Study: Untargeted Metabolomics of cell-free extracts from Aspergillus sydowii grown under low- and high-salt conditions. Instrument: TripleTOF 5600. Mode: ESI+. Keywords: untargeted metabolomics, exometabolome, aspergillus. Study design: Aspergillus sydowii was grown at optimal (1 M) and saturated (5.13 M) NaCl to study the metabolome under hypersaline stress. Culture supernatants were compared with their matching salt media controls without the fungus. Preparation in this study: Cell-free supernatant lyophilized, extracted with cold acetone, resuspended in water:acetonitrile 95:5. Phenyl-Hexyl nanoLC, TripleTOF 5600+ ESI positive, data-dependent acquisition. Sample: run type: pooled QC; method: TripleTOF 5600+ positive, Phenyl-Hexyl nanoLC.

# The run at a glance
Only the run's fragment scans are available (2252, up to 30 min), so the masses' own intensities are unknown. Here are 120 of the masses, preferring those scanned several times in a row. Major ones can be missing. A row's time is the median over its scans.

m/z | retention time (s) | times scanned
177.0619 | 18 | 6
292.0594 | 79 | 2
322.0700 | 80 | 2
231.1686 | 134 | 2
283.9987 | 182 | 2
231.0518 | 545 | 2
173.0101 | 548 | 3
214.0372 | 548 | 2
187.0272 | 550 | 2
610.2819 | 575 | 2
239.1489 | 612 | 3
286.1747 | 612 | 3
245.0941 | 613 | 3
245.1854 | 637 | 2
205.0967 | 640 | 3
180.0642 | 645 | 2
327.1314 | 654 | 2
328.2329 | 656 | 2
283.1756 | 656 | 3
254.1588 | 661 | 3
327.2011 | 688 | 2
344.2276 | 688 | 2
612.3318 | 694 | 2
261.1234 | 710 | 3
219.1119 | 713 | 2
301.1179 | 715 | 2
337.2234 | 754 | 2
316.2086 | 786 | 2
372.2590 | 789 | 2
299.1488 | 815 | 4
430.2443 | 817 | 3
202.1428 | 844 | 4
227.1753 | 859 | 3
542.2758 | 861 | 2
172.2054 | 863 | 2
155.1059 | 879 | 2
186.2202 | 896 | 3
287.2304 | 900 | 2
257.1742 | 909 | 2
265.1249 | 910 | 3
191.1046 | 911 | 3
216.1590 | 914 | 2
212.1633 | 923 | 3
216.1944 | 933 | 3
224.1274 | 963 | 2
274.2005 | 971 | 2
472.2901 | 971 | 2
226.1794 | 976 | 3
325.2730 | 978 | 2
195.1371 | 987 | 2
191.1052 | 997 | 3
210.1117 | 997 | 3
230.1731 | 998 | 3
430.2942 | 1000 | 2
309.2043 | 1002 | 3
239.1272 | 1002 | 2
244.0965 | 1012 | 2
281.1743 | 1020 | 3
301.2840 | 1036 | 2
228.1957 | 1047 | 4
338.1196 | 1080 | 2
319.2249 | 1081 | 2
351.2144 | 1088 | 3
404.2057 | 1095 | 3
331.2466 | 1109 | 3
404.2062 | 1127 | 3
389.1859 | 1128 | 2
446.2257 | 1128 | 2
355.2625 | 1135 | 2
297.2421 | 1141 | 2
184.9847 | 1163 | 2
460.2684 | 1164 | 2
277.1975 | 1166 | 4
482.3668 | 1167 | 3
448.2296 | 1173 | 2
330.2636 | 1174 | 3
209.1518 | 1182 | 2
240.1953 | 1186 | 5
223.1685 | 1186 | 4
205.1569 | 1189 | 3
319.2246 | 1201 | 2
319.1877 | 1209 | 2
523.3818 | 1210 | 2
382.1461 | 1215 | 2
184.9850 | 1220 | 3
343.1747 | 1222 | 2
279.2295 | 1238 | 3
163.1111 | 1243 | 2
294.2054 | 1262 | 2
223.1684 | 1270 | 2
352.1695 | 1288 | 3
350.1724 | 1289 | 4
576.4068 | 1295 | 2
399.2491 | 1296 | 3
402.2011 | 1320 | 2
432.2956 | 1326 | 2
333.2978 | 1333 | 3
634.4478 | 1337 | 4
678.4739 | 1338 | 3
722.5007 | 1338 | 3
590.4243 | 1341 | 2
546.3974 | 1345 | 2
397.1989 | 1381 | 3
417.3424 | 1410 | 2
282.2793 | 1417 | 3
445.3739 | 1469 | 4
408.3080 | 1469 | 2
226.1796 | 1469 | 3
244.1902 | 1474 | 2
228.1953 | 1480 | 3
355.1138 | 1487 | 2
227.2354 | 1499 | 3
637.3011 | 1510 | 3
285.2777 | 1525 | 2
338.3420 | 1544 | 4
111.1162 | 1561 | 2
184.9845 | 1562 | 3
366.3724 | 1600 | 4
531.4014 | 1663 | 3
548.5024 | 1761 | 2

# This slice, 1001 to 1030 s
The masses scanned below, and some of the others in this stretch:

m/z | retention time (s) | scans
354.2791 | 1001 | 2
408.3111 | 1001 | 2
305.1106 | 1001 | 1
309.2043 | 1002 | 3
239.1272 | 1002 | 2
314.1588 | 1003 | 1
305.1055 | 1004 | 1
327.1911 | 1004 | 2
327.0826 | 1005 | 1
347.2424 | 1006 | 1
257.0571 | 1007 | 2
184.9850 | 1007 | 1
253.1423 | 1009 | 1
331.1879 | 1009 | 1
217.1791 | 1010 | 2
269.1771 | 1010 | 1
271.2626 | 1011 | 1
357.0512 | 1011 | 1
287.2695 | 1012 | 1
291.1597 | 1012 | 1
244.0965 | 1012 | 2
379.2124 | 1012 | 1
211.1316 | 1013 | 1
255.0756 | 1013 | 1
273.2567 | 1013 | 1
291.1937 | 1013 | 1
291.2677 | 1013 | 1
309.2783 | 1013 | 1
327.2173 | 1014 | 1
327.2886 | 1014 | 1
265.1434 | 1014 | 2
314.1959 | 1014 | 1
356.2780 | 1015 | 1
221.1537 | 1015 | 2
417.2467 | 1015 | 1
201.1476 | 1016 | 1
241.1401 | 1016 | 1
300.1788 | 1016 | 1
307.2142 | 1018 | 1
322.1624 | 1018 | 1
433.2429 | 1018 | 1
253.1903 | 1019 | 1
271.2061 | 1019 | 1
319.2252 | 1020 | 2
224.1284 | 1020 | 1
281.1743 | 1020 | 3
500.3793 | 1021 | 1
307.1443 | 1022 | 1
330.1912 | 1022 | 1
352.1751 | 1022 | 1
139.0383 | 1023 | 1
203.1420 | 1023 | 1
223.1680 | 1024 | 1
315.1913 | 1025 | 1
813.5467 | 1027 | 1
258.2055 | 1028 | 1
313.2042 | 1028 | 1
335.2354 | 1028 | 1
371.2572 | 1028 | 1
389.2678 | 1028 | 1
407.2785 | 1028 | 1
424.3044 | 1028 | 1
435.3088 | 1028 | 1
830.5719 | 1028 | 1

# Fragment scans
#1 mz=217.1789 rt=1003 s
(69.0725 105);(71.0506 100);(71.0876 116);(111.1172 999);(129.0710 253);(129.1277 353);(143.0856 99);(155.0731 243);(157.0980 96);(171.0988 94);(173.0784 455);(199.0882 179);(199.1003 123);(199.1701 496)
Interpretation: Ion C12H25O3+, likely [M+H]+ of C12H24O3; structure open. Estimated probability 0.93.
Annotated peaks:
  111.1172 C8H15+
  129.1277 C8H17O+ (C4H8O2 lost)
  199.1701 C12H23O2+ (H2O lost)
Candidates for C12H24O3 [M+H]+, with the chance of each:
  19% CC(C)C(=O)OCC(C)(C)C(O)C(C)C
  3% 3-hydroxy-2,4,4-trimethylpentyl 2-methylpropanoate, CC(C)C(=O)OCC(C)C(O)C(C)(C)C
  3% Propanoic acid, 2-methyl-, 2-ethyl-3-hydroxyhexyl ester, CCCC(O)C(CC)COC(=O)C(C)C
  75% none of these

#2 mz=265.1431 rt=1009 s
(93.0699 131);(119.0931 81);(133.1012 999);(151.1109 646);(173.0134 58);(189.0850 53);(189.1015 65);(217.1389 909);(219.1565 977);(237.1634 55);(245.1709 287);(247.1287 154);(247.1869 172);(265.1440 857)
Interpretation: The ion is C15H21O4+. This scan alone may not settle the call.

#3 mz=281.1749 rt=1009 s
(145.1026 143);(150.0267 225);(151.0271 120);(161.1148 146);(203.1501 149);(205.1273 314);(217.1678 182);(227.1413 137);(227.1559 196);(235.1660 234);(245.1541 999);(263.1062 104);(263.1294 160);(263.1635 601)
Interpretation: Ion C16H25O4+, likely [M+H]+ of C16H24O4; structure open.

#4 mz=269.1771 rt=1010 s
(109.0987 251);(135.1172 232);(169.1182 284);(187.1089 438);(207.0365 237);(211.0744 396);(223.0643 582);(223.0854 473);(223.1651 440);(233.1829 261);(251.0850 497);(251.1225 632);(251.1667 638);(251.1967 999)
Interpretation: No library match. No confident formula. Neutral losses: H2O to 251.1667. Fragments with one fitting formula: 135.1172 C10H15+.

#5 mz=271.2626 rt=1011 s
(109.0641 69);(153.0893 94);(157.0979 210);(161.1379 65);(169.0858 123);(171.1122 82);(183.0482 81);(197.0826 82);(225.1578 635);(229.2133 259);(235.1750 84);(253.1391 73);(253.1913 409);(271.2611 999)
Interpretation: Best ion formula, uncertain: C17H35O2+.

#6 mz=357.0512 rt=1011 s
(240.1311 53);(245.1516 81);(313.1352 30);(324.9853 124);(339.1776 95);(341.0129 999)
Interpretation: Likely siloxane background ion. This scan alone may not settle the call. Estimated probability 0.89.

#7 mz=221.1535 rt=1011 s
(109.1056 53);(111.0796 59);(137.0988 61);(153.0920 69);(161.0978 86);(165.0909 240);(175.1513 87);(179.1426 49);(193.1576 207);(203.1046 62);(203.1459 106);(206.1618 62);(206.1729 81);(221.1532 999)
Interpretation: The ion is C14H21O2+.

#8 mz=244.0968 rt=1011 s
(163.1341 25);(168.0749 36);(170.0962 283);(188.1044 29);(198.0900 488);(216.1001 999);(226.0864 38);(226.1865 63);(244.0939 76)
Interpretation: Tentatively 2-(2-formylpyrrol-1-yl)-3-phenylpropanoic acid, O=Cc1cccn1C(Cc1ccccc1)C(=O)O (C14H13NO3, [M+H]+). Estimated probability 0.66.
Annotated peaks:
  170.0962 C12H12N+ (C2H2O3 lost)
  198.0900 C13H12NO+ (CH2O2 lost)
  216.1001 C13H14NO2+ (CO lost)
  244.0939 C14H14NO3+ (precursor)
Candidates for C14H13NO3 [M+H]+, with the chance of each:
  66% 2-(2-formylpyrrol-1-yl)-3-phenylpropanoic acid, O=Cc1cccn1C(Cc1ccccc1)C(=O)O
  4% O=C(O)C1=CCC2C(Cc3ccccc3)C(=O)N12
  30% none of these

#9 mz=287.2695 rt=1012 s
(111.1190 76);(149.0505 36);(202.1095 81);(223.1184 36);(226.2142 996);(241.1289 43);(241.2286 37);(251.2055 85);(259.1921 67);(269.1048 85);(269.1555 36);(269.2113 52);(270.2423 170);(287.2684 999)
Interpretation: Ion C16H35N2O2+, likely [M+H]+ of C16H34N2O2; structure open.

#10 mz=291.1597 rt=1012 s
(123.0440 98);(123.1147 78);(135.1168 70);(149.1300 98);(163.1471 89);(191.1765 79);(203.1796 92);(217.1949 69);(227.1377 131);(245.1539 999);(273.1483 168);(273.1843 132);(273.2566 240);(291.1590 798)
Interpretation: The ion is C17H23O4+. This scan alone may not settle the call. Estimated probability 0.96.
Annotated peaks:
  123.0440 C7H7O2+
  135.1168 C10H15+
  163.1471 C12H19+
  203.1796 C15H23+ (C2O4 lost)
  245.1539 C16H21O2+ (CH2O2 lost)
  273.1483 C17H21O3+ (H2O lost)
  291.1590 C17H23O4+ (precursor)

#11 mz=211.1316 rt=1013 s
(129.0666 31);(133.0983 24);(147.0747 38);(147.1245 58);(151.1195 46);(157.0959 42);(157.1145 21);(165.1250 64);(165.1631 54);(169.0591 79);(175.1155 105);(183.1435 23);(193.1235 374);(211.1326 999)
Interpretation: Ion C12H19O3+, likely [M+H]+ of C12H18O3; structure open.

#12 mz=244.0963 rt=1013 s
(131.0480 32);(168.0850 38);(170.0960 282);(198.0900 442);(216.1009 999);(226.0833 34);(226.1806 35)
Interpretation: Tentatively 2-(2-formylpyrrol-1-yl)-3-phenylpropanoic acid, O=Cc1cccn1C(Cc1ccccc1)C(=O)O (C14H13NO3, [M+H]+). Estimated probability 0.66.
Annotated peaks:
  170.0960 C12H12N+ (C2H2O3 lost)
  198.0900 C13H12NO+ (CH2O2 lost)
  216.1009 C13H14NO2+ (CO lost)
Candidates for C14H13NO3 [M+H]+, with the chance of each:
  66% 2-(2-formylpyrrol-1-yl)-3-phenylpropanoic acid, O=Cc1cccn1C(Cc1ccccc1)C(=O)O
  4% O=C(O)C1=CCC2C(Cc3ccccc3)C(=O)N12
  30% none of these

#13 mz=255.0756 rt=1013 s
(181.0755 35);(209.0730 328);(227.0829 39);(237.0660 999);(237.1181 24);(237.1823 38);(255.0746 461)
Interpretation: Best ion formula, uncertain: C14H11N2O3+. This spectrum alone may not be enough to confirm it. Estimated probability 0.64.
Annotated peaks:
  237.0660 C14H9N2O2+ (H2O lost)
  255.0746 C14H11N2O3+ (precursor)
Candidates for C14H10N2O3 [M+H]+, with the chance of each:
  8% 9H-Pyrido(3,4-b)indole-3-carboxylic acid, 1-acetyl-, CC(=O)c1nc(C(=O)O)cc2c1[nH]c1ccccc12
  3% O=C(O)c1cc2c([nH]c3ccccc32)c(C=CO)n1 (in silico)
  89% none of these

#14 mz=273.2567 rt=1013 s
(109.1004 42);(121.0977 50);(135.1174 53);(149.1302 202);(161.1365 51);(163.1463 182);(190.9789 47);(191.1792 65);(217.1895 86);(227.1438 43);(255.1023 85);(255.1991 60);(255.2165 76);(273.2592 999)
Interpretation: The ion is C20H33+.

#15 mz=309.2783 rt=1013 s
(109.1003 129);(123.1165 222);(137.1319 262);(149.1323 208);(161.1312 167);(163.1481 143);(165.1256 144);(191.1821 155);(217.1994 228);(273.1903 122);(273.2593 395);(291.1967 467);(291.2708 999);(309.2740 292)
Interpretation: The ion is C20H37O2+. Estimated probability 1.00.
Annotated peaks:
  109.1003 C8H13+
  123.1165 C9H15+
  137.1319 C10H17+
  149.1323 C11H17+
  161.1312 C12H17+
  163.1481 C12H19+
  273.2593 C20H33+ (2 H2O lost)
  291.2708 C20H35O+ (H2O lost)

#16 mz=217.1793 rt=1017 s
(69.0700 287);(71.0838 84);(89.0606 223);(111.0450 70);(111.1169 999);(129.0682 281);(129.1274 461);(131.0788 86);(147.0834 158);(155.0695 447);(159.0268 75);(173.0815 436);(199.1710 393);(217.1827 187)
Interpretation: Ion C12H25O3+, likely [M+H]+ of C12H24O3; structure open. Estimated probability 0.94.
Annotated peaks:
  69.0700 C5H9+
  111.1169 C8H15+
  129.1274 C8H17O+ (C4H8O2 lost)
  199.1710 C12H23O2+ (H2O lost)
Candidates for C12H24O3 [M+H]+, with the chance of each:
  20% CC(C)C(=O)OCC(C)(C)C(O)C(C)C
  3% 3-hydroxy-2,4,4-trimethylpentyl 2-methylpropanoate, CC(C)C(=O)OCC(C)C(O)C(C)(C)C
  3% Propanoic acid, 2-methyl-, 2-ethyl-3-hydroxyhexyl ester, CCCC(O)C(CC)COC(=O)C(C)C
  74% none of these

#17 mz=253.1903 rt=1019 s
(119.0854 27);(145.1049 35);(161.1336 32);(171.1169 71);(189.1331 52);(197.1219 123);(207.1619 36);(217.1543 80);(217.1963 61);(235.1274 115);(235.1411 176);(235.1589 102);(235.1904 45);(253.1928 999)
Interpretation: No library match. No confident formula. Fragments with one fitting formula: 161.1336 C12H17+, 119.0854 C9H11+.

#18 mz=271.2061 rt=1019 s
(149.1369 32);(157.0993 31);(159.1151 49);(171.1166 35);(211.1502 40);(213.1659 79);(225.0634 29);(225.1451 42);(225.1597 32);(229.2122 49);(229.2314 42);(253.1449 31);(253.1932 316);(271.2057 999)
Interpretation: The ion is C19H27O+. Estimated probability 0.92.
Annotated peaks:
  171.1166 C13H15+
  253.1932 C19H25+ (H2O lost)
  271.2057 C19H27O+ (precursor)
Candidates, with the chance of each:
  8% Androsta-3,5-dien-17-one, CC12CCC3C(CC=C4C=CCCC43C)C1CCC2=O as [M+H]+
  5% CC1=CC2=CCC3C(CCC4(C)C(=O)CCC34)C2CC1 as [M+H]+
  4% Dehydroepiandrosterone, CC12CCC3C(CC=C4CC(O)CCC43C)C1CCC2=O as [M+H-H2O]+
  83% none of these

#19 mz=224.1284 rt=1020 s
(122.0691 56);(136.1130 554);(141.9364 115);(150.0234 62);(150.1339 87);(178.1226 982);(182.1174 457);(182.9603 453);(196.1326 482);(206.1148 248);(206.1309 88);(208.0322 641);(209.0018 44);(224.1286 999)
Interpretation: The ion is C12H18NO3+. Estimated probability 0.96.
Annotated peaks:
  136.1130 C9H14N+ (C3H4O3 lost)
  178.1226 C11H16NO+ (CH2O2 lost)
  182.1174 C10H16NO2+ (C2H2O lost)
  196.1326 C11H18NO2+ (CO lost)
  224.1286 C12H18NO3+ (precursor)

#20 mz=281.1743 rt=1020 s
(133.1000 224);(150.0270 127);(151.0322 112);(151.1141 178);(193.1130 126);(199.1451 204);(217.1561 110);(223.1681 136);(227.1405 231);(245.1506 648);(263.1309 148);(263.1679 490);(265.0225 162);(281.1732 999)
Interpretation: The ion is C16H25O4+.

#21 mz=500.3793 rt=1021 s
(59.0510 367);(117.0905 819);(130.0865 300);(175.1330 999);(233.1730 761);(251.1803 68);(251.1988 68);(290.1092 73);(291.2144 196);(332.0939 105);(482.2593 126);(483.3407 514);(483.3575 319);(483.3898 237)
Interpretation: The ion is C24H54NO9+. Estimated probability 0.99. Likely class: Organooxygen compounds.
Annotated peaks:
  117.0905 C6H13O2+
  175.1330 C9H19O3+
  233.1730 C12H25O4+
  251.1803 C19H23+
  251.1988 C16H27O2+

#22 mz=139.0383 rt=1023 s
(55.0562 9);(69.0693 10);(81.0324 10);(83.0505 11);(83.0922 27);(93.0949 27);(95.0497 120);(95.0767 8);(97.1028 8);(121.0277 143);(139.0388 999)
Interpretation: Ion C7H7O3+, likely [M+H]+ of C7H6O3; structure open. Estimated probability 0.97. Likely class: Benzene and substituted derivatives.
Annotated peaks:
  81.0324 C5H5O+ (C2H2O2 lost)
  83.0505 C5H7O+ (C2O2 lost)
  95.0497 C6H7O+ (CO2 lost)
  121.0277 C7H5O2+ (H2O lost)
  139.0388 C7H7O3+ (precursor)
Candidates for C7H6O3 [M+H]+, with the chance of each:
  25% 4-Hydroxybenzoic acid, O=C(O)c1ccc(O)cc1
  12% 3-oxocyclohexa-1,4-diene-1-carboxylic acid, O=C1C=CCC(C(=O)O)=C1
  9% Salicylic acid, O=C(O)c1ccccc1O
  54% none of these

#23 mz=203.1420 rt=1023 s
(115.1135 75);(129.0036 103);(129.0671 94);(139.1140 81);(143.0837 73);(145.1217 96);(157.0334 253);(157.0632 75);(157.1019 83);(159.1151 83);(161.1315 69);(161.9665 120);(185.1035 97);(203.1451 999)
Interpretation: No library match. No confident formula. Neutral losses: C2H2O to 161.1315. Fragments with one fitting formula: 157.1019 C12H13+.

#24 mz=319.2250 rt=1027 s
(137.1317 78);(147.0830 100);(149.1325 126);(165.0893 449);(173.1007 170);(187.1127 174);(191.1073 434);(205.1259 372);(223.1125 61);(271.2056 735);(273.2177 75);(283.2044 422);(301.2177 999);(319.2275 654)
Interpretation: Ion C20H31O3+, likely [M+H]+ of C20H30O3; structure open. Estimated probability 0.82.
Annotated peaks:
  137.1317 C10H17+
  149.1325 C11H17+
  187.1127 C13H15O+
  191.1073 C12H15O2+
  271.2056 C19H27O+ (CH4O2 lost)
  283.2044 C20H27O+ (2 H2O lost)
  301.2177 C20H29O2+ (H2O lost)
  319.2275 C20H31O3+ (precursor)

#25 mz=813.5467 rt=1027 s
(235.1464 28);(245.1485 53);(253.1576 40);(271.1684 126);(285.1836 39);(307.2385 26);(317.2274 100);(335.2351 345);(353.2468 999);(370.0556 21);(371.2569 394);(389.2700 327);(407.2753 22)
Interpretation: The ion is C48H77O10+. Estimated probability 1.00. Likely class: Steroids and steroid derivatives.
Annotated peaks:
  271.1684 C18H23O2+
  317.2274 C24H29+
  335.2351 C24H31O+
  353.2468 C24H33O2+
  371.2569 C24H35O3+
  389.2700 C24H37O4+

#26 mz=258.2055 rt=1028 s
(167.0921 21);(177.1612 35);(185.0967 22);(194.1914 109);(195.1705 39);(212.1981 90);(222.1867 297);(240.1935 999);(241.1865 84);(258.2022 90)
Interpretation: The ion is C14H28NO3+. This ion alone may not settle the call.

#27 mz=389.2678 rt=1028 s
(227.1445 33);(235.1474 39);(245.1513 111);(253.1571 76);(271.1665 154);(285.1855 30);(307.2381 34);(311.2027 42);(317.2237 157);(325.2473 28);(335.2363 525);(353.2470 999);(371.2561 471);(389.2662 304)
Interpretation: The ion is C24H37O4+. Estimated probability 1.00. Likely class: Steroids and steroid derivatives.
Annotated peaks:
  311.2027 C21H27O2+
  317.2237 C24H29+
  335.2363 C24H31O+ (3 H2O lost)
  353.2470 C24H33O2+ (2 H2O lost)
  371.2561 C24H35O3+ (H2O lost)
  389.2662 C24H37O4+ (precursor)

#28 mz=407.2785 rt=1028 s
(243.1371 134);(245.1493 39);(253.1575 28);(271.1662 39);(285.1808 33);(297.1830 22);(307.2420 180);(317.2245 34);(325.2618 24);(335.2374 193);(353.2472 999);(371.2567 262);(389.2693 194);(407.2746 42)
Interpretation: Formula C24H38O5, ion [M+H]+. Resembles 3-alpha-7-beta-12-keto (CC(CCC(=O)O)C1CCC2C3C(O)CC4CC(O)CCC4(C)C3CC(=O)C12C) but not peak for peak; possibly an isomer. The spectrum does not separate it from 7-Ketodeoxycholic acid (CC(CCC(=O)O)C1CCC2C3C(=O)CC4CC(O)CCC4(C)C3CC(O)C12C). (Lipids and lipid-like molecules > Steroids and steroid derivatives).
Annotated peaks:
  307.2420 C23H31+
  317.2245 C24H29+
  335.2374 C24H31O+
  353.2472 C24H33O2+ (3 H2O lost)
  389.2693 C24H37O4+ (H2O lost)
  407.2746 C24H39O5+ (precursor)

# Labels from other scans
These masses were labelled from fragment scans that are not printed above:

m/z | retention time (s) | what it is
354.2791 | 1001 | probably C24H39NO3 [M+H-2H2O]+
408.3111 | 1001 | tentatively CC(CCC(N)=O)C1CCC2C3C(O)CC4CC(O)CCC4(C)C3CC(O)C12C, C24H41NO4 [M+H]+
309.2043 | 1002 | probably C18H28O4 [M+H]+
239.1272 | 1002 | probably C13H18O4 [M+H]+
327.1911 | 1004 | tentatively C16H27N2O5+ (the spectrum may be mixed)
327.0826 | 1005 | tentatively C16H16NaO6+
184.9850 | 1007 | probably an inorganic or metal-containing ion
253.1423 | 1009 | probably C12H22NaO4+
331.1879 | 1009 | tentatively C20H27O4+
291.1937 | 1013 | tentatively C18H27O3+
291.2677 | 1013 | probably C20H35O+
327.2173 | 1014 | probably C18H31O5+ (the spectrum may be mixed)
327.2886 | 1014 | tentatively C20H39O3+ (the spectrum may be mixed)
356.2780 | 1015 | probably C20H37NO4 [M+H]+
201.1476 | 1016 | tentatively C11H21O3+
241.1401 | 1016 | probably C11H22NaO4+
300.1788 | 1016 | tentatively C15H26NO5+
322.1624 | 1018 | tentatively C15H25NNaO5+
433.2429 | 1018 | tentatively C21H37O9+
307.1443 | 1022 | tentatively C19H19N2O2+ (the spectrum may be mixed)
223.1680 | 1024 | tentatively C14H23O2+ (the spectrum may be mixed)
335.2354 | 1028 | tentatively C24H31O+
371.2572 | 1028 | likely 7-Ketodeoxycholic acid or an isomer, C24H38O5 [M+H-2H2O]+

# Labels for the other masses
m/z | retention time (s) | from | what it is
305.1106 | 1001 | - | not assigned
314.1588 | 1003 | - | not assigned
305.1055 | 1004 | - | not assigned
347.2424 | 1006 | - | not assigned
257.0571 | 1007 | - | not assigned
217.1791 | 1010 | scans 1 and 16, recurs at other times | probably C12H24O3 [M+H]+ (perhaps background, or a peak's tail)
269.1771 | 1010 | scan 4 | not assigned
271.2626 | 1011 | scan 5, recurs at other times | tentatively C17H35O2+ (perhaps background, or a peak's tail)
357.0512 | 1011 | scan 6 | probably a siloxane background ion
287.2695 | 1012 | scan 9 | probably C16H34N2O2 [M+H]+
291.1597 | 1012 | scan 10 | probably C17H23O4+
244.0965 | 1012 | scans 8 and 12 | tentatively 2-(2-formylpyrrol-1-yl)-3-phenylpropanoic acid, C14H13NO3 [M+H]+
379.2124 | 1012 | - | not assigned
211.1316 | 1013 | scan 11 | probably C12H18O3 [M+H]+
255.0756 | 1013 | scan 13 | tentatively C14H11N2O3+
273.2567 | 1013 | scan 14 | probably C20H33+
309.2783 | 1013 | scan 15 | C20H37O2+
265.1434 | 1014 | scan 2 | probably C15H21O4+
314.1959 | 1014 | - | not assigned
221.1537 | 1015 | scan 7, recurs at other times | probably C14H21O2+ (perhaps background, or a peak's tail)
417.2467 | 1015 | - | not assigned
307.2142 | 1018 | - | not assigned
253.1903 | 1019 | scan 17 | not assigned
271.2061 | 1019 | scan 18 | C19H27O+
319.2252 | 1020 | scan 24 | probably C20H30O3 [M+H]+
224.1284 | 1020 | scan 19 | C12H18NO3+
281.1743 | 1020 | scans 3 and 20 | probably C16H24O4 [M+H]+
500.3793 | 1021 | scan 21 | C24H54NO9+
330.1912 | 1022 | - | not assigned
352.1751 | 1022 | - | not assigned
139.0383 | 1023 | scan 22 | probably C7H6O3 [M+H]+
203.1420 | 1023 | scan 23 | not assigned
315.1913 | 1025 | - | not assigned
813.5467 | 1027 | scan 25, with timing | probably [2M+H]+ of the molecule that gives 371.2572 (likely 7-Ketodeoxycholic acid or an isomer)
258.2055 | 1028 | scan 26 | probably C14H28NO3+
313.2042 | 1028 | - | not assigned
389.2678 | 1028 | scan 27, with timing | probably [M+H-H2O]+ of the molecule that gives 371.2572 (likely 7-Ketodeoxycholic acid or an isomer)
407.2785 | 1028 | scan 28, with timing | tentatively 3-alpha-7-beta-12-keto or an isomer, C24H38O5 [M+H]+, though it may just be [M+H]+ of the molecule that gives 371.2572 (likely 7-Ketodeoxycholic acid or an isomer)
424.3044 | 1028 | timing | probably [M+NH4]+ of the molecule that gives 371.2572 (likely 7-Ketodeoxycholic acid or an isomer)
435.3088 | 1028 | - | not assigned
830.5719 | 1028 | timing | probably [2M+NH4]+ of the molecule that gives 371.2572 (likely 7-Ketodeoxycholic acid or an isomer)

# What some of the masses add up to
- At 1028 s, 5 masses probably come from one molecule, likely 7-Ketodeoxycholic acid or an isomer (C24H38O5): 371.2572 [M+H-2H2O]+, 424.3044 [M+NH4]+, 389.2678 [M+H-H2O]+, 813.5467 [2M+H]+ and 830.5719 [2M+NH4]+.